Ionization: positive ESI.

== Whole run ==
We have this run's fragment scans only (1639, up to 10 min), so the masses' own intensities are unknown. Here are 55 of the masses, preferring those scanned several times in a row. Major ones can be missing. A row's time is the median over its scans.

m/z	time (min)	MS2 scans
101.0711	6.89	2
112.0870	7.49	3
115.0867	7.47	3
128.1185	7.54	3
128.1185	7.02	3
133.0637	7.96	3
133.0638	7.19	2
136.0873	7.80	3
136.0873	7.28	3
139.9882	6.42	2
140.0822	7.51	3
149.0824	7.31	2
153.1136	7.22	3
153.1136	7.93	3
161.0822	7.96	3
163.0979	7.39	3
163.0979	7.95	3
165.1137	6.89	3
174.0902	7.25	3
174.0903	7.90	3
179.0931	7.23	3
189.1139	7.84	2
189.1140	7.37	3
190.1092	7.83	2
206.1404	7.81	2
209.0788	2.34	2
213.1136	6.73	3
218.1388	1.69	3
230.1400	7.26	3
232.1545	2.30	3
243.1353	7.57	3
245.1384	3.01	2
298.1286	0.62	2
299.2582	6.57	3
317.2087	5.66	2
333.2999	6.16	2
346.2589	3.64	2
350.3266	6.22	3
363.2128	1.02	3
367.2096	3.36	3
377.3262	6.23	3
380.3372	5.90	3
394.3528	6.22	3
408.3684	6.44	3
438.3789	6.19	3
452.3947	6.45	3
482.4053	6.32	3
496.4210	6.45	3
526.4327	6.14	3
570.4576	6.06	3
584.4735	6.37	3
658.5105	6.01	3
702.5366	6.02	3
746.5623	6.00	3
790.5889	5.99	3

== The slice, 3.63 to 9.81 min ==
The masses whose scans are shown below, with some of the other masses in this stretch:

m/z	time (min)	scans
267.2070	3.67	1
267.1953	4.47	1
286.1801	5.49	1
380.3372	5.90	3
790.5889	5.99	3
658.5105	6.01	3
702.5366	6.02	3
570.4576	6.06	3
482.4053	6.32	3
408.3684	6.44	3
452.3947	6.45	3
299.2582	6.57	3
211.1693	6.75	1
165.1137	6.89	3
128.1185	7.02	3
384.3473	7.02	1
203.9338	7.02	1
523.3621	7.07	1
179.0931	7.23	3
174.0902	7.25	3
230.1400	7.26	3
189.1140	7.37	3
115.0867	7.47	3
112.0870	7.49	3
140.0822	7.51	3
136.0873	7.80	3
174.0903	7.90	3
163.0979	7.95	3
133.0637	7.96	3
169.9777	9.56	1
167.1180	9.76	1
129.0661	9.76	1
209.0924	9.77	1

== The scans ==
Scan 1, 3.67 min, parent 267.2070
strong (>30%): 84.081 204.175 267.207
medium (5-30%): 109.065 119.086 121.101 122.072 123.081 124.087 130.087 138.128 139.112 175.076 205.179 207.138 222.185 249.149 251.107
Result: Tentative composition C15H27N2O2+. Another ion of the same compound would help confirm this.
Assigned peaks:
- 267.207 = C15H27N2O2+ precursor
- 222.185 = C14H24NO+ loss of CH3NO
- 207.138 = C13H19O2+ loss of C2H8N2
- 204.175 = C14H22N+ loss of CH5NO2
- 139.112 = C9H15O+
- 138.128 = C9H16N+
- 130.087 = C6H12NO2+
- 123.081 = C8H11O+
- 121.101 = C9H13+
- 119.086 = C9H11+
- 109.065 = C7H9O+
- 84.081 = C5H10N+

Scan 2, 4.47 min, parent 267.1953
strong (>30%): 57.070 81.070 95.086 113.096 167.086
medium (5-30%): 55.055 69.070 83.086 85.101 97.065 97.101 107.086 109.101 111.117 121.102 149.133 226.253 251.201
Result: Tentative composition C16H27O3+.
Assigned peaks:
- 149.133 = C11H17+
- 121.102 = C9H13+
- 113.096 = C7H13O+
- 111.117 = C8H15+
- 109.101 = C8H13+
- 107.086 = C8H11+
- 97.101 = C7H13+
- 97.065 = C6H9O+
- 95.086 = C7H11+
- 85.101 = C6H13+
- 83.086 = C6H11+
- 81.070 = C6H9+
- 69.070 = C5H9+
- 57.070 = C4H9+
- 55.055 = C4H7+
Possible structures for C16H26O3 [M+H]+ (probability):
- COC(=O)C=C(C)CCC=C(C)CCC1OC1(C)C (25%)
- Juvabione, COC(=O)C1=CCC(C(C)CC(=O)CC(C)C)CC1 (7%)
- 3-[(E)-10-methylundec-1-enyl]oxolane-2,5-dione, CC(C)CCCCCCCC=CC1CC(=O)OC1=O (3%)
- other (65%)

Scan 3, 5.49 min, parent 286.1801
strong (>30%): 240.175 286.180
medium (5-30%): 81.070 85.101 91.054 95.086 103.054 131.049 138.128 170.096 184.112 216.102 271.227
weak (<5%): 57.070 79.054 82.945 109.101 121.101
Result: Likely 2-(2-pentylpyrrol-1-yl)-3-phenylpropanoic acid, CCCCCc1cccn1C(Cc1ccccc1)C(=O)O (C18H23NO2, [M+H]+).
Assigned peaks:
- 286.180 = C18H24NO2+ precursor
- 240.175 = C17H22N+ loss of CH2O2
- 216.102 = C13H14NO2+ (piece *c1cccn1C(Cc1ccccc1)C(=O)O)
- 184.112 = C13H14N+
- 170.096 = C12H12N+
- 138.128 = C9H16N+ (piece *n1cccc1CCCCC)
- 131.049 = C9H7O+
- 121.101 = C9H13+
- 109.101 = C8H13+
- 103.054 = C8H7+
- 95.086 = C7H11+
- 91.054 = C7H7+ benzyl/tropylium
- 85.101 = C6H13+
- 81.070 = C6H9+
- 79.054 = C6H7+ (piece *c1ccccc1)
- 57.070 = C4H9+ (piece *CCCC)
Possible structures for C18H23NO2 [M+H]+ (probability):
- 2-(2-pentylpyrrol-1-yl)-3-phenylpropanoic acid, CCCCCc1cccn1C(Cc1ccccc1)C(=O)O (74%)
- other (26%)

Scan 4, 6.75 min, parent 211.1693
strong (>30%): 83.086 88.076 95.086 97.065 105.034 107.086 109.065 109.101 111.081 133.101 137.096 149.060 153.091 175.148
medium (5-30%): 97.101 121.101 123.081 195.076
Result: C13H23O2+; most likely C13H22O2 as [M+H]+. No structure assigned.
Assigned peaks:
- 175.148 = C13H19+ loss of 2 H2O
- 153.091 = C9H13O2+ loss of C4H10
- 137.096 = C9H13O+ loss of C4H10O
- 133.101 = C10H13+
- 123.081 = C8H11O+ loss of C5H12O
- 121.101 = C9H13+ loss of C4H10O2
- 111.081 = C7H11O+
- 109.101 = C8H13+
- 109.065 = C7H9O+
- 107.086 = C8H11+
- 97.101 = C7H13+
- 97.065 = C6H9O+
- 95.086 = C7H11+
- 83.086 = C6H11+

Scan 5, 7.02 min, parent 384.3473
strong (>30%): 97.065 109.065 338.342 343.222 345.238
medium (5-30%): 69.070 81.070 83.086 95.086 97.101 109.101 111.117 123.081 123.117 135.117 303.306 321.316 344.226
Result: C23H46NO3+; most likely C23H45NO3 as [M+H]+. No structure assigned.
Assigned peaks:
- 338.342 = C22H44NO+ loss of CH2O2
- 321.316 = C22H41O+ loss of CH5NO2
- 303.306 = C22H39+
- 135.117 = C10H15+
- 123.117 = C9H15+
- 123.081 = C8H11O+
- 111.117 = C8H15+
- 109.101 = C8H13+
- 109.065 = C7H9O+
- 97.101 = C7H13+
- 97.065 = C6H9O+
- 95.086 = C7H11+
- 83.086 = C6H11+
- 81.070 = C6H9+
- 69.070 = C5H9+

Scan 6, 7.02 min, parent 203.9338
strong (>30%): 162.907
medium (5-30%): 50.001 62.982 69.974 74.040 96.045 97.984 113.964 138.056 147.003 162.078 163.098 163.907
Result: Reads as inorganic or metal-containing ion.

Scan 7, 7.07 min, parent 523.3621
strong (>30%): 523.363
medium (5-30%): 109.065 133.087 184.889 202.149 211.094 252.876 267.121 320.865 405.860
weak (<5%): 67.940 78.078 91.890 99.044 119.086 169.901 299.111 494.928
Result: By mass alone: 133.087 C6H13O3+, 119.086 C9H11+, 109.065 C7H9O+, 99.044 C5H7O2+.

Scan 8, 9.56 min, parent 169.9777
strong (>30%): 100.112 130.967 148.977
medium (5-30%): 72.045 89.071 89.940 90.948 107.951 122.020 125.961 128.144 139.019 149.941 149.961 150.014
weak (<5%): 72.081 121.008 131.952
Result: Probably not a sample metabolite as such: iron adduct ion, FeC4H6N2O2+.

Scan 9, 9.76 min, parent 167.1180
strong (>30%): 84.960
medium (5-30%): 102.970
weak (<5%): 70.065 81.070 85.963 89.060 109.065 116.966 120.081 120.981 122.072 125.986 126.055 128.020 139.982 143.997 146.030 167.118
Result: Tentative composition C9H15N2O+. This spectrum alone may not be enough to confirm it. Much of the strong signal is not assigned to this ion.

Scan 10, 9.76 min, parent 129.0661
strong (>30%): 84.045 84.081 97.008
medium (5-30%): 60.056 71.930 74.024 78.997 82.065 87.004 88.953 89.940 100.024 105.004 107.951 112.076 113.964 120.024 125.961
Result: Ion formula C5H9N2O2+; adduct and structure open. Much of the strong signal is not assigned to this ion.

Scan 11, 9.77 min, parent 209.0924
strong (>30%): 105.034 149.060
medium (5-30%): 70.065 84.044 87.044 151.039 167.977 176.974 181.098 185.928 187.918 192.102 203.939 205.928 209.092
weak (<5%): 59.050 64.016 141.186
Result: Tentative composition C10H13N2O3+.
Assigned peaks:
- 209.092 = C10H13N2O3+ precursor
- 181.098 = C9H13N2O2+ loss of CO
- 151.039 = C8H7O3+ loss of C2H6N2
- 149.060 = C9H9O2+ loss of CH4N2O
- 105.034 = C7H5O+
- 87.044 = C4H7O2+
- 84.044 = C4H6NO+
- 70.065 = C4H8N+
- 59.050 = C3H7O+

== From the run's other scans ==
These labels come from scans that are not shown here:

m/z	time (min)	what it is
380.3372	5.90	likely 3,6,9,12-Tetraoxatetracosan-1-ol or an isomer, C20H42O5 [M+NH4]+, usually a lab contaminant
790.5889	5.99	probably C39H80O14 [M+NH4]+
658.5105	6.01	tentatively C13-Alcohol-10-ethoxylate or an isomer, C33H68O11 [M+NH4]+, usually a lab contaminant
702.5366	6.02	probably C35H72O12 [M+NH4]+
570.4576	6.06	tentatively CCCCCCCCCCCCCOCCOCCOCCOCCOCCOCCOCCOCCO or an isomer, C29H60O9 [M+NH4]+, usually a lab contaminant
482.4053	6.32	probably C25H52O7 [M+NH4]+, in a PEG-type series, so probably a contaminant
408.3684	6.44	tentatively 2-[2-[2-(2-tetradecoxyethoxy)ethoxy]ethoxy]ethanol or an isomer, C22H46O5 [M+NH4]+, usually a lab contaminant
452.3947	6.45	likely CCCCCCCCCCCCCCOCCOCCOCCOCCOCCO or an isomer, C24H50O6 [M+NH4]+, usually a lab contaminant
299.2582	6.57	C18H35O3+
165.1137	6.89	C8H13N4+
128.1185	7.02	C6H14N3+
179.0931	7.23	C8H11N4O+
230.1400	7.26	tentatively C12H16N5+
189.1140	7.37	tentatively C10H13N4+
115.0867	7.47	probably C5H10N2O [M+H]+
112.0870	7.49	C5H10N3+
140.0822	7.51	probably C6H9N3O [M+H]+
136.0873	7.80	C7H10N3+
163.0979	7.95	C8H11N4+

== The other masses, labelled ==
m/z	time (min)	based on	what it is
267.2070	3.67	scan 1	tentatively C15H27N2O2+
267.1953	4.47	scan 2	tentatively C16H27O3+
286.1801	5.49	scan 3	likely 2-(2-pentylpyrrol-1-yl)-3-phenylpropanoic acid, C18H23NO2 [M+H]+
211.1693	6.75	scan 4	probably C13H22O2 [M+H]+
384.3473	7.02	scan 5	probably C23H45NO3 [M+H]+
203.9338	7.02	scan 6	probably an inorganic or metal-containing ion
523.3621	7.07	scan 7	unknown
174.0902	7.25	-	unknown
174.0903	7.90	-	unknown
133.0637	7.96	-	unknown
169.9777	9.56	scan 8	probably an iron adduct ion
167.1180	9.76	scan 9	tentatively C9H15N2O+ (the spectrum may be mixed)
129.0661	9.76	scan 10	probably C5H9N2O2+ (the spectrum may be mixed)
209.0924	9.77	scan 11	tentatively C10H13N2O3+